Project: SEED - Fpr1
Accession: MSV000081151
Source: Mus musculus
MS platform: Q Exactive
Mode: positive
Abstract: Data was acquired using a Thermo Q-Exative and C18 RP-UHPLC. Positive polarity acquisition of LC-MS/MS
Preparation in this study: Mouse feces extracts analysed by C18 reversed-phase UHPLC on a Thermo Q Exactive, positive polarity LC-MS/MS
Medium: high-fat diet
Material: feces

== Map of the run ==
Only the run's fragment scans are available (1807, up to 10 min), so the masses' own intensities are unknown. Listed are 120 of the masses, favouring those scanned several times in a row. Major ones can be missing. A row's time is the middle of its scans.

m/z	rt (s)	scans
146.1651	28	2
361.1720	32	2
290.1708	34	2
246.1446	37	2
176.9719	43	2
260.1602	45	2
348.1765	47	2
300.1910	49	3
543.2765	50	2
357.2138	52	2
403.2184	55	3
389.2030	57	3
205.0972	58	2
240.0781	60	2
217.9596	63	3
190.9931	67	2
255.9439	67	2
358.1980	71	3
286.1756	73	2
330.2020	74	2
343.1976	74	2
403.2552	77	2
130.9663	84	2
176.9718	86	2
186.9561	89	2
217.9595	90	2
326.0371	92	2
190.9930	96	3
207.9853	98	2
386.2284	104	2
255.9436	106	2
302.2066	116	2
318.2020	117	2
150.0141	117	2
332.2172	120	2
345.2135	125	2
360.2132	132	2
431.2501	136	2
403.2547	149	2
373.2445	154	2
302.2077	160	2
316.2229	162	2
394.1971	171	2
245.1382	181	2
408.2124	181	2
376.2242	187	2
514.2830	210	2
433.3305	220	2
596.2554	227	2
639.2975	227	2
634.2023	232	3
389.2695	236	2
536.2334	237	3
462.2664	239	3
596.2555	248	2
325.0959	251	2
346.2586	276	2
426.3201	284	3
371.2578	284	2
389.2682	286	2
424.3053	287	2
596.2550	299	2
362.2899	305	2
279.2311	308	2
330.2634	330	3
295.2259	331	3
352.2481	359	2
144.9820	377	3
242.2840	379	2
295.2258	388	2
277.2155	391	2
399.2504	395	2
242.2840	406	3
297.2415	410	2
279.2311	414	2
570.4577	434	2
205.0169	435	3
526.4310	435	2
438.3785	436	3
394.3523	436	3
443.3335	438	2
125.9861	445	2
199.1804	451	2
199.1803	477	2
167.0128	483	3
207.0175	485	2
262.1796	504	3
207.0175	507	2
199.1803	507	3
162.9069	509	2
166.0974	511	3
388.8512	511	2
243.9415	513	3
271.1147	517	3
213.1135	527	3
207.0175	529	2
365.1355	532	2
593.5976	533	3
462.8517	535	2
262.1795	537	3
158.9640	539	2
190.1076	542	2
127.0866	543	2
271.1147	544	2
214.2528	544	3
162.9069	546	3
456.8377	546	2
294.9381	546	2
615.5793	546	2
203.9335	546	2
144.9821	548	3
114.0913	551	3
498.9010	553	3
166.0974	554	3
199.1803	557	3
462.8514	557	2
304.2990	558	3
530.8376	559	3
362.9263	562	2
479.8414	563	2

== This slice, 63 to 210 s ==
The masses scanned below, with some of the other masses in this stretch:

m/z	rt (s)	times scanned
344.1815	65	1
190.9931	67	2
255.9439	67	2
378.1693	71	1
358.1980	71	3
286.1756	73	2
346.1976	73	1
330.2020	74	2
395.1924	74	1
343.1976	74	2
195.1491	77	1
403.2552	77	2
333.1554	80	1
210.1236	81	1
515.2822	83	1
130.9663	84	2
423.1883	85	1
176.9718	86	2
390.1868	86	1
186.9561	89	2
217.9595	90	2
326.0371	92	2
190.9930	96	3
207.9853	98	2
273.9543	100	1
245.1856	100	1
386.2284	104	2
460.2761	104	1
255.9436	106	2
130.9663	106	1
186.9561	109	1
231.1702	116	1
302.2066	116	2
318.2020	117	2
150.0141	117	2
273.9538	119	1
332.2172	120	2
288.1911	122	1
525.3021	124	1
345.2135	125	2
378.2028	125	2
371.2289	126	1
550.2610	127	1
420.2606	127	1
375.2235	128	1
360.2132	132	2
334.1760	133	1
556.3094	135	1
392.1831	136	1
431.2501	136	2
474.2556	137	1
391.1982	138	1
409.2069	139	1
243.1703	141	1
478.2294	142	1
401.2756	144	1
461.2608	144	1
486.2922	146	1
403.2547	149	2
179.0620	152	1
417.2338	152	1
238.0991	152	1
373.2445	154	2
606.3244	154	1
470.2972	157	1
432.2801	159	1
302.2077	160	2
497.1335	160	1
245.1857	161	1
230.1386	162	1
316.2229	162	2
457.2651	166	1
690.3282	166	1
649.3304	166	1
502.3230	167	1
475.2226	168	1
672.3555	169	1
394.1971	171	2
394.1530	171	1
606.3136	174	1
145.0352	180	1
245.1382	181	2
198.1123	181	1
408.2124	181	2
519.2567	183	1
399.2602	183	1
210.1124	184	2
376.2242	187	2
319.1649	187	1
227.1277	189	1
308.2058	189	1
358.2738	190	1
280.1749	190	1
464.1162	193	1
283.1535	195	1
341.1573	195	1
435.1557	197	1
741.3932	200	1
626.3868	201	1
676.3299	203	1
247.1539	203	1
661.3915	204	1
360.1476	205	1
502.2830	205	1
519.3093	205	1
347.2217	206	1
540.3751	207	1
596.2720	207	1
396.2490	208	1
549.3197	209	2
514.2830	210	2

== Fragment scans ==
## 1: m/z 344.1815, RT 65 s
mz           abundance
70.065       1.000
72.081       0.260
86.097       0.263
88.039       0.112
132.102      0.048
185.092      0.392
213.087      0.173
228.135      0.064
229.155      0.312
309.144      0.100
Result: Tentatively Asp-Pro-Ile, CCC(C)C(NC(=O)C1CCCN1C(=O)C(N)CC(=O)O)C(=O)O or a related isomer (C15H25N3O6, [M+H]+).
Fragment ions:
- 70.065: C4H8N+
- 72.081: C4H10N+
- 86.097: C5H12N+
- 88.039: C3H6NO2+
- 132.102: C6H14NO2+
- 185.092: C8H13N2O3+
- 213.087: C9H13N2O4+
- 228.135: C10H18N3O3+
- 229.155: C11H21N2O3+
- 309.144: C15H21N2O5+ (loss of H2O + NH3)
Chance of each structure for C15H25N3O6 [M+H]+:
- Asp-Pro-Ile, CCC(C)C(NC(=O)C1CCCN1C(=O)C(N)CC(=O)O)C(=O)O (24%)
- Asp-Pro-Leu, CC(C)CC(NC(=O)C1CCCN1C(=O)C(N)CC(=O)O)C(=O)O (16%)
- none of these (60%)

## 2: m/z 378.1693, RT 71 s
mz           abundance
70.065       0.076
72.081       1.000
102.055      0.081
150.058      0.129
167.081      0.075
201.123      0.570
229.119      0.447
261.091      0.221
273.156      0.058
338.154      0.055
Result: Tentatively Val-Glu-Met, CSCCC(NC(=O)C(CCC(=O)O)NC(=O)C(N)C(C)C)C(=O)O or a related isomer (C15H27N3O6S, [M+H]+).
Fragment ions:
- 70.065: C4H8N+
- 72.081: C4H10N+
- 102.055: C4H8NO2+
- 150.058: C5H12NO2S+
- 167.081: C8H11N2O2+
- 201.123: C9H17N2O3+
- 229.119: C10H17N2O4+
- 261.091: C10H17N2O4S+

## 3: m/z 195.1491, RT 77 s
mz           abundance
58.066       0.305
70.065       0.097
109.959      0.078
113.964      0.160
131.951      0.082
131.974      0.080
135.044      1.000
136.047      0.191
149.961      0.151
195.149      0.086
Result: Best ion formula, uncertain: C11H19N2O+.

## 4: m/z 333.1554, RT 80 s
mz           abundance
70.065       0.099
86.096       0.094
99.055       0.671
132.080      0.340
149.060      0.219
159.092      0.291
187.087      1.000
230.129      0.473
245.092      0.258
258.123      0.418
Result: [M+H]+ of C16H20N4O4; probably CC(N)C(=O)NC(Cc1c[nH]c2ccccc12)C(=O)NCC(=O)O or a near isomer.
Fragment ions:
- 70.065: C4H8N+
- 86.096: C5H12N+
- 99.055: C4H7N2O+
- 132.080: C9H10N+
- 149.060: C9H9O2+
- 159.092: C10H11N2+
- 187.087: C11H11N2O+
- 230.129: C13H16N3O+
- 245.092: C13H13N2O3+ (loss of C3H8N2O)
- 258.123: C14H16N3O2+ (loss of C2H5NO2)

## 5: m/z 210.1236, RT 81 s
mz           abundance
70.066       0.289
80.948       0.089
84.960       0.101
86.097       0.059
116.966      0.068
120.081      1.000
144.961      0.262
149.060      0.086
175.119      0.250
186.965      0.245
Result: Fragments with one fitting formula: 120.081 C8H10N+, 86.097 C5H12N+, 70.066 C4H8N+. Possible markers: 120.081 (phenylalanine immonium), 70.066 (proline immonium). Ranked ion formulas (unconfirmed): C10H16N3O2+, score 0.19. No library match.

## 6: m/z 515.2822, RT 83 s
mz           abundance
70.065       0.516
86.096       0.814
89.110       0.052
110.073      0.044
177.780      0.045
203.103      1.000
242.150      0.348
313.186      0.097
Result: Fragments with one fitting formula: 86.096 C5H12N+, 70.065 C4H8N+. Possible markers: 86.096 (leucine or isoleucine immonium), 70.065 (proline immonium). Formula: undetermined. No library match.

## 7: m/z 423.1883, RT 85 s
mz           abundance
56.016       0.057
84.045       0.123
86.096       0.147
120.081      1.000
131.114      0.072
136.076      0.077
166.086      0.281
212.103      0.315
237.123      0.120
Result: Fragments with one fitting formula: 136.076 C8H10NO+, 120.081 C8H10N+, 86.096 C5H12N+, 84.045 C4H6NO+. Possible markers: 120.081 (phenylalanine immonium). Formula: undetermined. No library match.

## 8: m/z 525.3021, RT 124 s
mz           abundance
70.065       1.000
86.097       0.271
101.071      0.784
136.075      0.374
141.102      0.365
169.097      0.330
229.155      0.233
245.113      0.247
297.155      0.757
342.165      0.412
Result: Fragments with one fitting formula: 169.097 C8H13N2O2+, 101.071 C4H9N2O+, 86.097 C5H12N+, 70.065 C4H8N+. Possible markers: 86.097 (leucine or isoleucine immonium), 70.065 (proline immonium). Ranked ion formulas (unconfirmed): C24H41N6O7+, score 0.18. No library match.

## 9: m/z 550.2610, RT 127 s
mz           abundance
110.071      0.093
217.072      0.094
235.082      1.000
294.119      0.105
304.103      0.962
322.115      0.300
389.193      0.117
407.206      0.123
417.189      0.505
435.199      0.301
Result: Likely formula C24H35N7O8 ([M+H]+, ion C24H36N7O8+).
Fragment ions:
- 110.071: C5H8N3+
- 217.072: C10H9N4O2+
- 322.115: C13H16N5O5+
- 435.199: C19H27N6O6+

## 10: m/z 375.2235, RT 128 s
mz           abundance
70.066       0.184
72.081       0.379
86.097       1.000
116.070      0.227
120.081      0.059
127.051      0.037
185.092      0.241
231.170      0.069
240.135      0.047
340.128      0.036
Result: Best ion formula, uncertain: C16H31N4O6+.
Fragment ions:
- 70.066: C4H8N+
- 72.081: C4H10N+
- 86.097: C5H12N+
- 116.070: C5H10NO2+
- 120.081: C8H10N+
- 185.092: C8H13N2O3+
- 231.170: C11H23N2O3+
- 240.135: C11H18N3O3+

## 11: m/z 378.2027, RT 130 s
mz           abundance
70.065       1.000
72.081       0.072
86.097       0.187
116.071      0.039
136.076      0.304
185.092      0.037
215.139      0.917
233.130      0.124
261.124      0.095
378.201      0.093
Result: Tentatively Tyr-Pro-Val, CC(C)C(NC(=O)C1CCCN1C(=O)C(N)Cc1ccc(O)cc1)C(=O)O or a related isomer (C19H27N3O5, [M+H]+).
Fragment ions:
- 70.065: C4H8N+
- 72.081: C4H10N+
- 86.097: C5H12N+
- 136.076: C8H10NO+
- 215.139: C10H19N2O3+
- 261.124: C14H17N2O3+
- 378.201: precursor

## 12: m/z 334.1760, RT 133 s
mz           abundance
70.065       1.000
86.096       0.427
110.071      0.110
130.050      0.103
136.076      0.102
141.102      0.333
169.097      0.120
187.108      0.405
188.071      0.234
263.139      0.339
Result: [M+H]+ of C17H23N3O4; probably Ala-Pro-Phe, CC(N)C(=O)N1CCCC1C(=O)NC(Cc1ccccc1)C(=O)O or a near isomer.
Fragment ions:
- 70.065: C4H8N+
- 86.096: C5H12N+
- 110.071: C5H8N3+
- 130.050: C5H8NO3+
- 136.076: C8H10NO+
- 141.102: C7H13N2O+
- 169.097: C8H13N2O2+
- 187.108: C8H15N2O3+
- 188.071: C11H10NO2+
- 263.139: C14H19N2O3+ (loss of C3H5NO)

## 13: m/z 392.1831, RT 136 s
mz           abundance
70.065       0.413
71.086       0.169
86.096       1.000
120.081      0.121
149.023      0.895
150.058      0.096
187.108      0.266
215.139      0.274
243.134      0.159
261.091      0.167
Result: Best ion formula, uncertain: C16H30N3O6S+.
Fragment ions:
- 70.065: C4H8N+
- 71.086: C5H11+
- 86.096: C5H12N+
- 120.081: C8H10N+
- 149.023: C8H5O3+
- 150.058: C5H12NO2S+
- 187.108: C8H15N2O3+
- 215.139: C10H19N2O3+
- 243.134: C11H19N2O4+
- 261.091: C10H17N2O4S+

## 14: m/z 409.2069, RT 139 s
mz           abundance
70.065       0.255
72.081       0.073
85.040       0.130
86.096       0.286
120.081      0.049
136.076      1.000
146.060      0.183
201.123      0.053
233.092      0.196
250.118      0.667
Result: Likely formula C19H28N4O6 ([M+H]+, ion C19H29N4O6+).
Fragment ions:
- 70.065: C4H8N+
- 72.081: C4H10N+
- 85.040: C3H5N2O+
- 86.096: C5H12N+
- 120.081: C8H10N+
- 136.076: C8H10NO+
- 146.060: C9H8NO+
- 201.123: C9H17N2O3+
- 233.092: C12H13N2O3+
- 250.118: C12H16N3O3+
Chance of each structure for C19H28N4O6 [M+H]+:
- Asn-Tyr-Leu, CC(C)CC(NC(=O)C(Cc1ccc(O)cc1)NC(=O)C(N)CC(N)=O)C(=O)O (7%)
- Asn-Tyr-Ile, CCC(C)C(NC(=O)C(Cc1ccc(O)cc1)NC(=O)C(N)CC(N)=O)C(=O)O (4%)
- none of these (89%)

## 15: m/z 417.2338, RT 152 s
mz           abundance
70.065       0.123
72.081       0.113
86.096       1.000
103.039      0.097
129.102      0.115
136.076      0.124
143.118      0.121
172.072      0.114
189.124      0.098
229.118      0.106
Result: Likely formula C18H32N4O7 ([M+H]+, ion C18H33N4O7+).
Fragment ions:
- 70.065: C4H8N+
- 72.081: C4H10N+
- 86.096: C5H12N+
- 103.039: C4H7O3+
- 129.102: C6H13N2O+
- 136.076: C8H10NO+
- 143.118: C7H15N2O+
- 172.072: C6H10N3O3+
- 189.124: C8H17N2O3+
- 229.118: C10H17N2O4+

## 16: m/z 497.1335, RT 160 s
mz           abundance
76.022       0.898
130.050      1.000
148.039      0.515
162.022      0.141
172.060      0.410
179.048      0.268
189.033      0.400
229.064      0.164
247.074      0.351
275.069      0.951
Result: Likely formula C20H24N4O9S ([M+H]+, ion C20H25N4O9S+).
Fragment ions:
- 76.022: C2H6NS+
- 130.050: C5H8NO3+
- 148.039: C8H6NO2+
- 162.022: C5H8NO3S+
- 172.060: C7H10NO4+
- 229.064: C9H13N2O3S+

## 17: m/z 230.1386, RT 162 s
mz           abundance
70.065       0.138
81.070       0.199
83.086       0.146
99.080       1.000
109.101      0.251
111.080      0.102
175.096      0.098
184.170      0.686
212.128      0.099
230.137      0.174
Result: Likely formula C11H19NO4 ([M+H]+, ion C11H20NO4+).
Fragment ions:
- 70.065: C4H8N+
- 81.070: C6H9+
- 83.086: C6H11+
- 99.080: C6H11O+
- 109.101: C8H13+
- 111.080: C7H11O+
- 175.096: C8H15O4+ (loss of C3H5N)
- 212.128: C11H18NO3+ (loss of H2O)
- 230.137: precursor

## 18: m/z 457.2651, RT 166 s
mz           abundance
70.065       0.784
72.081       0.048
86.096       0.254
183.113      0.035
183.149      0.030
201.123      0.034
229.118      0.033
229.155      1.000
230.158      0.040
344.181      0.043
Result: Likely formula C21H36N4O7 ([M+H]+, ion C21H37N4O7+). Class: Polypeptides.
Fragment ions:
- 70.065: C4H8N+
- 72.081: C4H10N+
- 86.096: C5H12N+
- 229.155: C11H21N2O3+
- 344.181: C15H26N3O6+

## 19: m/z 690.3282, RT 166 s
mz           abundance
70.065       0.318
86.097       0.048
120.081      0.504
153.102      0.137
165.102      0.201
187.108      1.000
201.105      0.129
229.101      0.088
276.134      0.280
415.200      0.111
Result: Likely formula C32H47N7O8S ([M+H]+, ion C32H48N7O8S+). Class: Polypeptides.
Fragment ions:
- 70.065: C4H8N+
- 86.097: C5H12N+
- 120.081: C8H10N+
- 153.102: C8H13N2O+
- 165.102: C9H13N2O+
- 187.108: C8H15N2O3+
- 201.105: C9H17N2OS+
- 276.134: C14H18N3O3+
Chance of each structure for C32H47N7O8S [M+H]+:
- CSCCC(NC(=O)C1CCCN1C(=O)C(CCC(N)=O)NC(=O)C(N)Cc1ccccc1)C(=O)N1CCCC1C(=O)NC(C)C(=O)O (in silico) (15%)
- none of these (85%)

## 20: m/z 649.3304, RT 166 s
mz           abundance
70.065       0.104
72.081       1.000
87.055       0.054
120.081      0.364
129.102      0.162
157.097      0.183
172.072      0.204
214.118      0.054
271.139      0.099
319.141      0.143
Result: Likely formula C29H44N8O9 ([M+H]+, ion C29H45N8O9+).
Fragment ions:
- 70.065: C4H8N+
- 72.081: C4H10N+
- 87.055: C3H7N2O+
- 120.081: C8H10N+
- 129.102: C6H13N2O+
- 157.097: C7H13N2O2+
- 172.072: C6H10N3O3+
- 214.118: C9H16N3O3+

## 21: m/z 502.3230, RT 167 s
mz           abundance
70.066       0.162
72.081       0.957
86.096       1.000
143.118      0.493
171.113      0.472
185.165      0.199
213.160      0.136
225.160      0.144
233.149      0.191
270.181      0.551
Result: The ion is C23H44N5O7+.
Fragment ions:
- 70.066: C4H8N+
- 72.081: C4H10N+
- 86.096: C5H12N+
- 143.118: C7H15N2O+
- 171.113: C8H15N2O2+
- 185.165: C10H21N2O+
- 213.160: C11H21N2O2+
- 225.160: C12H21N2O2+
- 233.149: C10H21N2O4+
- 270.181: C13H24N3O3+

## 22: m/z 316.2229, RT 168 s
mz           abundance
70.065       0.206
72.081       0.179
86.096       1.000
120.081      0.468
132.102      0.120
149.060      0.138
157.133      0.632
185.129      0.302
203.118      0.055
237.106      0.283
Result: Tentatively Ala-Leu-Ile, CCC(C)C(NC(=O)C(CC(C)C)NC(=O)C(C)N)C(=O)O or a related isomer (C15H29N3O4, [M+H]+).
Fragment ions:
- 70.065: C4H8N+
- 72.081: C4H10N+
- 86.096: C5H12N+
- 120.081: C8H10N+
- 132.102: C6H14NO2+
- 149.060: C9H9O2+
- 157.133: C8H17N2O+
- 185.129: C9H17N2O2+
- 203.118: C12H15N2O+

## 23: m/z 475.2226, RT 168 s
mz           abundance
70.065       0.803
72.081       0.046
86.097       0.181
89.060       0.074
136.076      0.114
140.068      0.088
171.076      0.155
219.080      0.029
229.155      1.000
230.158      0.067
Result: The ion is C20H35N4O7S+.
Fragment ions:
- 70.065: C4H8N+
- 72.081: C4H10N+
- 86.097: C5H12N+
- 89.060: C4H9O2+
- 136.076: C8H10NO+
- 171.076: C7H11N2O3+
- 229.155: C11H21N2O3+

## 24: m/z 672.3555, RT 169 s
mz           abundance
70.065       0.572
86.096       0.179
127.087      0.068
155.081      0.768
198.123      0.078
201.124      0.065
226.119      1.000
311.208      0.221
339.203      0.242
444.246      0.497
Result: Best ion formula, uncertain: C29H50N7O11+.
Fragment ions:
- 70.065: C4H8N+
- 86.096: C5H12N+
- 127.087: C6H11N2O+
- 155.081: C7H11N2O2+
- 198.123: C9H16N3O2+
- 201.124: C9H17N2O3+
- 226.119: C10H16N3O3+
- 311.208: C15H27N4O3+

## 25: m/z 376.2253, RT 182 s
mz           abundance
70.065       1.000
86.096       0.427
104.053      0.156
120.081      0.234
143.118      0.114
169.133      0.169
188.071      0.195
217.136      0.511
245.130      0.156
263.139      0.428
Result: Likely formula C20H29N3O4 ([M+H]+, ion C20H30N3O4+).
Fragment ions:
- 70.065: C4H8N+
- 86.096: C5H12N+
- 120.081: C8H10N+
- 143.118: C7H15N2O+
- 169.133: C9H17N2O+
- 188.071: C11H10NO2+
- 263.139: C14H19N2O3+

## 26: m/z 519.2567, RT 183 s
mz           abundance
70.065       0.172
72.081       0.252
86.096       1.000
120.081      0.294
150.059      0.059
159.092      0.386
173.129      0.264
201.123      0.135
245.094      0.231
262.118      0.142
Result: Likely formula C24H34N6O7 ([M+H]+, ion C24H35N6O7+). This scan alone may not settle the call.
Fragment ions:
- 70.065: C4H8N+
- 72.081: C4H10N+
- 86.096: C5H12N+
- 120.081: C8H10N+
- 159.092: C10H11N2+
- 173.129: C8H17N2O2+
- 201.123: C9H17N2O3+
- 245.094: C16H11N3+•
- 262.118: C13H16N3O3+
Chance of each structure for C24H34N6O7 [M+H]+:
- CC(C)CC(NC(=O)C(CO)NC(=O)CN)C(=O)NC(Cc1c[nH]c2ccccc12)C(=O)NCC(=O)O (in silico) (14%)
- none of these (86%)

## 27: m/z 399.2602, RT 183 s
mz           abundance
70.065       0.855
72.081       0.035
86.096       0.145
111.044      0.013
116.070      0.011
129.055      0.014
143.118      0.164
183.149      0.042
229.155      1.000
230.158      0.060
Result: Tentatively CCC(C)C(NC(=O)C1CCCN1C(=O)C(NC(=O)C(C)N)C(C)C)C(=O)O or a related isomer (C19H34N4O5, [M+H]+).
Fragment ions:
- 70.065: C4H8N+
- 86.096: C5H12N+
- 143.118: C7H15N2O+
- 183.149: C10H19N2O+
- 229.155: C11H21N2O3+
Chance of each structure for C19H34N4O5 [M+H]+:
- CCC(C)C(NC(=O)C1CCCN1C(=O)C(NC(=O)C(C)N)C(C)C)C(=O)O (36%)
- CC(C)CC(NC(=O)C1CCCN1C(=O)C(NC(=O)C(C)N)C(C)C)C(=O)O (in silico) (3%)
- none of these (61%)

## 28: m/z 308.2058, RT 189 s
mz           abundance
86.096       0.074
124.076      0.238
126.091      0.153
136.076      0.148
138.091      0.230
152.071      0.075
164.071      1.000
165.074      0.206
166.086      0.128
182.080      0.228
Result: Fragments with one fitting formula: 138.091 C8H12NO+, 126.091 C7H12NO+, 124.076 C7H10NO+, 86.096 C5H12N+. Ranked ion formulas (unconfirmed): C14H30NO6+, score 0.37. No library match.

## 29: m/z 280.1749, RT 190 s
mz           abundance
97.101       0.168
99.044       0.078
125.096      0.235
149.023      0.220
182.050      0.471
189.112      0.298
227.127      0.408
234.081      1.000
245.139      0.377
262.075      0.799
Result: The ion is C12H26NO6+. This scan alone may not settle the call.

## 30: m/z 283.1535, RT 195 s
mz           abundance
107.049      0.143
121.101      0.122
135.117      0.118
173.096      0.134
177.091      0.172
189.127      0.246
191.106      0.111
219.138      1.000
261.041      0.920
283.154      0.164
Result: Likely formula C15H22O5 ([M+H]+, ion C15H23O5+).
Fragment ions:
- 107.049: C7H7O+
- 121.101: C9H13+
- 135.117: C10H15+
- 173.096: C12H13O+
- 177.091: C11H13O2+
- 189.127: C13H17O+ (loss of C2H6O4)
- 191.106: C12H15O2+ (loss of C3H8O3)
- 219.138: C14H19O2+ (loss of CH2O2 + H2O)
- 283.154: precursor
Chance of each structure for C15H22O5 [M+H]+:
- artemisinin, CC1CCC2C(C)C(=O)OC3OC4(C)CCC1C32OO4 (9%)
- 3,4-dimethyl-5-carboxypropyl-2-furanpentanoic acid, Cc1c(CCCCC(=O)O)oc(CCCC(=O)O)c1C (3%)
- none of these (88%)

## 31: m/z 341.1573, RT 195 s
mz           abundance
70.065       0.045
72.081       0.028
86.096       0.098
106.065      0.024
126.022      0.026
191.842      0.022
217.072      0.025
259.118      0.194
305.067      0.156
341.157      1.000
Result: Best ion formula, uncertain: C20H22NO4+. The selected precursor is its M+1 isotope peak.

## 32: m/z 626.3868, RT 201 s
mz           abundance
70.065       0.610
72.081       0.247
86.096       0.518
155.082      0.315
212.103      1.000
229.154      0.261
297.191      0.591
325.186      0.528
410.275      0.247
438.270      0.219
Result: Tentatively CCC(C)C(NC(=O)CNC(=O)C(CC(C)C)NC(=O)C1CCCN1)C(=O)NC(C(=O)NCC(=O)NCC(=O)O)C(C)CC or a related isomer (C29H51N7O8, [M+H]+).
Fragment ions:
- 70.065: C4H8N+
- 72.081: C4H10N+
- 86.096: C5H12N+
- 155.082: C7H11N2O2+
- 212.103: C9H14N3O3+
- 438.270: C21H36N5O5+

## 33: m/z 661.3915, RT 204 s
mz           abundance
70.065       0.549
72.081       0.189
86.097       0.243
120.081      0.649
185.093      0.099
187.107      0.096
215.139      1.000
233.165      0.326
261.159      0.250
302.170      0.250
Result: Likely formula C33H52N6O8 ([M+H]+, ion C33H53N6O8+).
Fragment ions:
- 70.065: C4H8N+
- 72.081: C4H10N+
- 86.097: C5H12N+
- 120.081: C8H10N+
- 185.093: C8H13N2O3+
- 187.107: C8H15N2O3+
- 215.139: C10H19N2O3+
- 233.165: C14H21N2O+
- 261.159: C15H21N2O2+
- 302.170: C13H24N3O5+
Chance of each structure for C33H52N6O8 [M+H]+:
- CC(C)CC(NC(=O)C(N)Cc1ccccc1)C(=O)NC(C(=O)NC(CO)C(=O)N1CCCC1C(=O)NC(C(=O)O)C(C)C)C(C)C (in silico) (14%)
- none of these (86%)

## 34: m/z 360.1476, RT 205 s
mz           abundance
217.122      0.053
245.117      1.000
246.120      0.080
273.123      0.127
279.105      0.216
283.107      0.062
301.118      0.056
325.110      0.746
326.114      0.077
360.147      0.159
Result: Likely formula C16H22O6S ([M+NH4]+, ion C16H26NO6S+).
Fragment ions:
- 217.122: C14H17O2+
- 245.117: C15H17O3+
- 279.105: C15H19O3S+
- 325.110: C16H21O5S+ (loss of H2O + NH3)
- 360.147: precursor
Chance of each structure for C16H22O6S [M+NH4]+:
- C=C1CC(O)C2C(CS(=O)OC)C(=O)OC2C2C(C)C(=O)CC12 (15%)
- CC1CC2OC(=O)C(CS(C)(=O)=O)C2C(O)C2(C)C(=O)C=CC12 (7%)
- C=C1CC(O)C2C(CS(C)(=O)=O)C(=O)OC2C2C(C)C(=O)CC12 (7%)
- none of these (71%)

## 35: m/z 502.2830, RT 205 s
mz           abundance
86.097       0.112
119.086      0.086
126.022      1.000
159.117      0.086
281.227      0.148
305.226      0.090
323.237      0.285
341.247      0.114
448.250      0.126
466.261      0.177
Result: Likely formula C25H43NO7S ([M+H]+, ion C25H44NO7S+). Class: Steroids and steroid derivatives.
Fragment ions:
- 86.097: C5H12N+
- 119.086: C9H11+
- 126.022: C2H8NO3S+
- 159.117: C12H15+
- 305.226: C23H29+
- 323.237: C23H31O+
- 341.247: C23H33O2+
- 448.250: C25H38NO4S+ (loss of 3 H2O)
- 466.261: C25H40NO5S+ (loss of 2 H2O)
Chance of each structure for C25H43NO7S [M+H]+:
- CC(CC(=O)NCCS(=O)(=O)O)C1CCC2C3C(O)C(O)C4CC(O)CCC4(C)C3CCC12C (in silico) (13%)
- CC(CC(=O)NCCS(=O)(=O)O)C1CCC2C3C(O)CC4CC(O)CCC4(C)C3CC(O)C12C (6%)
- CC12CCC(O)CC1CC(O)C1C2CCC2(C)C(C(CO)CC(=O)NCCS(=O)(=O)O)CCC12 (in silico) (3%)
- none of these (78%)

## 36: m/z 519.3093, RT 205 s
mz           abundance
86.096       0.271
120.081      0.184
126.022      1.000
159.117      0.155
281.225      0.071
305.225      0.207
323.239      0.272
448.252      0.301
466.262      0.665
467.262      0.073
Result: Elutes with scan 35, and the two masses fit one molecule, C25H43NO7S, as [M+H]+ there and [M+NH4]+ here. That would make the ion C25H47N2O7S+.
Fragment ions:
- 86.096: C5H12N+
- 120.081: C8H10N+
- 126.022: C2H8NO3S+
- 159.117: C12H15+
- 448.252: C25H38NO4S+
- 466.262: C25H40NO5S+ (loss of 2 H2O + NH3)
Chance of each structure for C25H43NO7S [M+NH4]+:
- CC(CC(=O)NCCS(=O)(=O)O)C1CCC2C3C(O)C(O)C4CC(O)CCC4(C)C3CCC12C (in silico) (10%)
- CC(CC(=O)NCCS(=O)(=O)O)C1CCC2C3C(O)CC4CC(O)CCC4(C)C3CC(O)C12C (8%)
- none of these (82%)

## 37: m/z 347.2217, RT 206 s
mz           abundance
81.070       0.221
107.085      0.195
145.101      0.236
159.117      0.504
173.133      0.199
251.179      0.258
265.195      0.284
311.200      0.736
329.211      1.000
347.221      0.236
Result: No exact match. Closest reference: Digitoxigenin, CC12CCC(O)CC1CCC1C2CCC2(C)C(C3=CC(=O)OC3)CCC12O ([M+H]+ 375.2530), shifted by -28.0313 (-C2H4). 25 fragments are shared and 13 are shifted. That gives C21H30O4 ([M+H]+). Treat the relationship as a lead only.
Fragment ions:
- 81.070: C6H9+
- 107.085: C8H11+
- 145.101: C11H13+
- 159.117: C12H15+
- 173.133: C13H17+
- 251.179: C19H23+
- 265.195: C20H25+
- 311.200: C21H27O2+ (loss of 2 H2O)
- 329.211: C21H29O3+ (loss of H2O)
- 347.221: precursor

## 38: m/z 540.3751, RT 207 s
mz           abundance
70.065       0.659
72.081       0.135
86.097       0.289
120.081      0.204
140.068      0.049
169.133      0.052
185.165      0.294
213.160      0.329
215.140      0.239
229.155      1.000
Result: Likely formula C27H49N5O6 ([M+H]+, ion C27H50N5O6+).
Fragment ions:
- 70.065: C4H8N+
- 72.081: C4H10N+
- 86.097: C5H12N+
- 120.081: C8H10N+
- 169.133: C9H17N2O+
- 185.165: C10H21N2O+
- 213.160: C11H21N2O2+
- 215.140: C10H19N2O3+
- 229.155: C11H21N2O3+

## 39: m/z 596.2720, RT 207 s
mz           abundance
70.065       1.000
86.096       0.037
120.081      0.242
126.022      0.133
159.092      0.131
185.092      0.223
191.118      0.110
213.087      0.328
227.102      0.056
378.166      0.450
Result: Likely formula C30H37N5O8 ([M+H]+, ion C30H38N5O8+).
Fragment ions:
- 70.065: C4H8N+
- 120.081: C8H10N+
- 159.092: C10H11N2+
- 185.092: C8H13N2O3+
- 191.118: C11H15N2O+
- 213.087: C9H13N2O4+
- 227.102: C10H15N2O4+
- 378.166: C18H24N3O6+
Chance of each structure for C30H37N5O8 [M+H]+:
- CC(N)C(=O)NC(Cc1ccccc1)C(=O)N1CCCC1C(=O)NC(CC(=O)O)C(=O)NC(Cc1ccccc1)C(=O)O (in silico) (15%)
- CC(NC(=O)C(N)Cc1ccccc1)C(=O)N1CCCC1C(=O)NC(CC(=O)O)C(=O)NC(Cc1ccccc1)C(=O)O (in silico) (4%)
- none of these (81%)

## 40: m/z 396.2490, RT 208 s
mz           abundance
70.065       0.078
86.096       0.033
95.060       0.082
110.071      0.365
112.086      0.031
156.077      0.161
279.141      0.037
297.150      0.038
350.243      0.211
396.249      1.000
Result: Likely formula C20H33N3O5 ([M+H]+, ion C20H34N3O5+). Class: Carboxylic acids and derivatives.
Fragment ions:
- 70.065: C4H8N+
- 86.096: C5H12N+
- 95.060: C5H7N2+
- 110.071: C5H8N3+
- 112.086: C5H10N3+
- 156.077: C6H10N3O2+
- 350.243: C19H32N3O3+ (loss of CH2O2)
- 396.249: precursor
Chance of each structure for C20H33N3O5 [M+H]+:
- O=C(O)CCCCCCCCCCCCC(=O)NC(Cc1cnc[nH]1)C(=O)O (in silico) (20%)
- none of these (80%)

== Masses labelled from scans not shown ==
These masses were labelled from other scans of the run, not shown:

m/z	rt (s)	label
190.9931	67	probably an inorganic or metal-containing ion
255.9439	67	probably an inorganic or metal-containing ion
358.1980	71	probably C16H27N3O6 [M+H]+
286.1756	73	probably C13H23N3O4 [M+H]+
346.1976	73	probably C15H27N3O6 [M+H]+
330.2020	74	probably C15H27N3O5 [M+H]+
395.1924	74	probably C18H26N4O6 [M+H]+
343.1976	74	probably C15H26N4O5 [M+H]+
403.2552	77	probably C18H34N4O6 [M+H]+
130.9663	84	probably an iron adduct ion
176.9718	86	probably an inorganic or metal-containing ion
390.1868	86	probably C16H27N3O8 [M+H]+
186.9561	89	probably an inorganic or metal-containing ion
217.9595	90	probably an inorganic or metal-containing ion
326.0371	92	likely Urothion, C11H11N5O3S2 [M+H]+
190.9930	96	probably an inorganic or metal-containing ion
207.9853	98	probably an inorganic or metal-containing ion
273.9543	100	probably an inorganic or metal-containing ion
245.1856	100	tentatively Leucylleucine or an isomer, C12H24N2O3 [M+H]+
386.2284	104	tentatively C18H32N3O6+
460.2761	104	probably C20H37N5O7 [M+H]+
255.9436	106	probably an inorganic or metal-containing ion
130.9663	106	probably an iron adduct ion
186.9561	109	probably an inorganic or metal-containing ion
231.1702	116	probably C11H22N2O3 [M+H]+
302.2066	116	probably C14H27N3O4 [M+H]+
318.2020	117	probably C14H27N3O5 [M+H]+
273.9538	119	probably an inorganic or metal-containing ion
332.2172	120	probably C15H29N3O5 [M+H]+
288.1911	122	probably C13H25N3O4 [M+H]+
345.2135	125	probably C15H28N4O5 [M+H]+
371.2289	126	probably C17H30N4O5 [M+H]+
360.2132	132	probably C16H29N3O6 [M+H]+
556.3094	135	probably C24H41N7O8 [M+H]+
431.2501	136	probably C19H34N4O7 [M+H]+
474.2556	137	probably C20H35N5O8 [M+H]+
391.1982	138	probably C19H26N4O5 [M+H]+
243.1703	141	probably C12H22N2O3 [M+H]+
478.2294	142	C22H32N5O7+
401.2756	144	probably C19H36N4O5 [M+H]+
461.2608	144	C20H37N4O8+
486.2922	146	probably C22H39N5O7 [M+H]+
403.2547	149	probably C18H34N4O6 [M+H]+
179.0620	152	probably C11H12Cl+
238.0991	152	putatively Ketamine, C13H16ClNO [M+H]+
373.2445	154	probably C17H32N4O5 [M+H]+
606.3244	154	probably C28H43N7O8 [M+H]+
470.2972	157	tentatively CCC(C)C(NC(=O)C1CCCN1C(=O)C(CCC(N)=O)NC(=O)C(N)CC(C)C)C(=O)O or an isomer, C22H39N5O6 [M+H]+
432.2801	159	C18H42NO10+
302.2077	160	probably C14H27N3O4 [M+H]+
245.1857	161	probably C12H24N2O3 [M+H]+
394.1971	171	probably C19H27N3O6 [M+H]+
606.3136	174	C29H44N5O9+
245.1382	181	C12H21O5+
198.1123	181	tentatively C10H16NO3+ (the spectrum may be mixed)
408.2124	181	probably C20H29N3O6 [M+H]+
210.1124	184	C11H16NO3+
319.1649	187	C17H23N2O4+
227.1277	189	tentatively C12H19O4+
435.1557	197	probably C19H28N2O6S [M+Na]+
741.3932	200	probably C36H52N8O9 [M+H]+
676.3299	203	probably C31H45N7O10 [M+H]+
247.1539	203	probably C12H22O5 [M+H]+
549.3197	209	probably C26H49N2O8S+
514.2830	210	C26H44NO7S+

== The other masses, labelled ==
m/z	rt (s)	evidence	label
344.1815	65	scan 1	tentatively Asp-Pro-Ile or an isomer, C15H25N3O6 [M+H]+
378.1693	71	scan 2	tentatively Val-Glu-Met or an isomer, C15H27N3O6S [M+H]+
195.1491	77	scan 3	tentatively C11H19N2O+
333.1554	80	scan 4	likely CC(N)C(=O)NC(Cc1c[nH]c2ccccc12)C(=O)NCC(=O)O or an isomer, C16H20N4O4 [M+H]+
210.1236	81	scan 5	no label
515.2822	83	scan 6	no label
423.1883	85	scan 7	no label
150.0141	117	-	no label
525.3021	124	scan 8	no label
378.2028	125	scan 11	tentatively Tyr-Pro-Val or an isomer, C19H27N3O5 [M+H]+
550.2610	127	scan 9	probably C24H35N7O8 [M+H]+
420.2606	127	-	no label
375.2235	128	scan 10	tentatively C16H31N4O6+
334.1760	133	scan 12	likely Ala-Pro-Phe or an isomer, C17H23N3O4 [M+H]+
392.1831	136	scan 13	tentatively C16H30N3O6S+
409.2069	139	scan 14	probably C19H28N4O6 [M+H]+
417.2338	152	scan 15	probably C18H32N4O7 [M+H]+
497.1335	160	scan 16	probably C20H24N4O9S [M+H]+
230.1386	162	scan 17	probably C11H19NO4 [M+H]+
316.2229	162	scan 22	tentatively Ala-Leu-Ile or an isomer, C15H29N3O4 [M+H]+
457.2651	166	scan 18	probably C21H36N4O7 [M+H]+
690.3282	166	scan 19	probably C32H47N7O8S [M+H]+
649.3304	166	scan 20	probably C29H44N8O9 [M+H]+
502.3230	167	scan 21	C23H44N5O7+
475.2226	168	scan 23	C20H35N4O7S+
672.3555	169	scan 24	tentatively C29H50N7O11+
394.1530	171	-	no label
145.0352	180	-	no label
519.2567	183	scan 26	probably C24H34N6O7 [M+H]+
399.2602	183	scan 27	tentatively CCC(C)C(NC(=O)C1CCCN1C(=O)C(NC(=O)C(C)N)C(C)C)C(=O)O or an isomer, C19H34N4O5 [M+H]+
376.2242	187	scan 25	probably C20H29N3O4 [M+H]+
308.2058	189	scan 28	no label
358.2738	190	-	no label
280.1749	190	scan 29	probably C12H26NO6+
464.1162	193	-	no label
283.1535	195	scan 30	probably C15H22O5 [M+H]+
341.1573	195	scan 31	perhaps an isotope peak of C20H22NO4+
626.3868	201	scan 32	tentatively CCC(C)C(NC(=O)CNC(=O)C(CC(C)C)NC(=O)C1CCCN1)C(=O)NC(C(=O)NCC(=O)NCC(=O)O)C(C)CC or an isomer, C29H51N7O8 [M+H]+
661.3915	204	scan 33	probably C33H52N6O8 [M+H]+
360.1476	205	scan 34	probably C16H22O6S [M+NH4]+
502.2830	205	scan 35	probably C25H43NO7S [M+H]+
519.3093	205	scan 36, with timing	probably [M+NH4]+ of the molecule that gives 502.2830 (C25H43NO7S)
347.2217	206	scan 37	probably C21H30O4 [M+H]+
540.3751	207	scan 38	probably C27H49N5O6 [M+H]+
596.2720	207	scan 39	probably C30H37N5O8 [M+H]+
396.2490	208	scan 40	probably C20H33N3O5 [M+H]+

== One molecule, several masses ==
- At 205 s, 2 masses probably come from one molecule, C25H43NO7S: 502.2830 [M+H]+ and 519.3093 [M+NH4]+.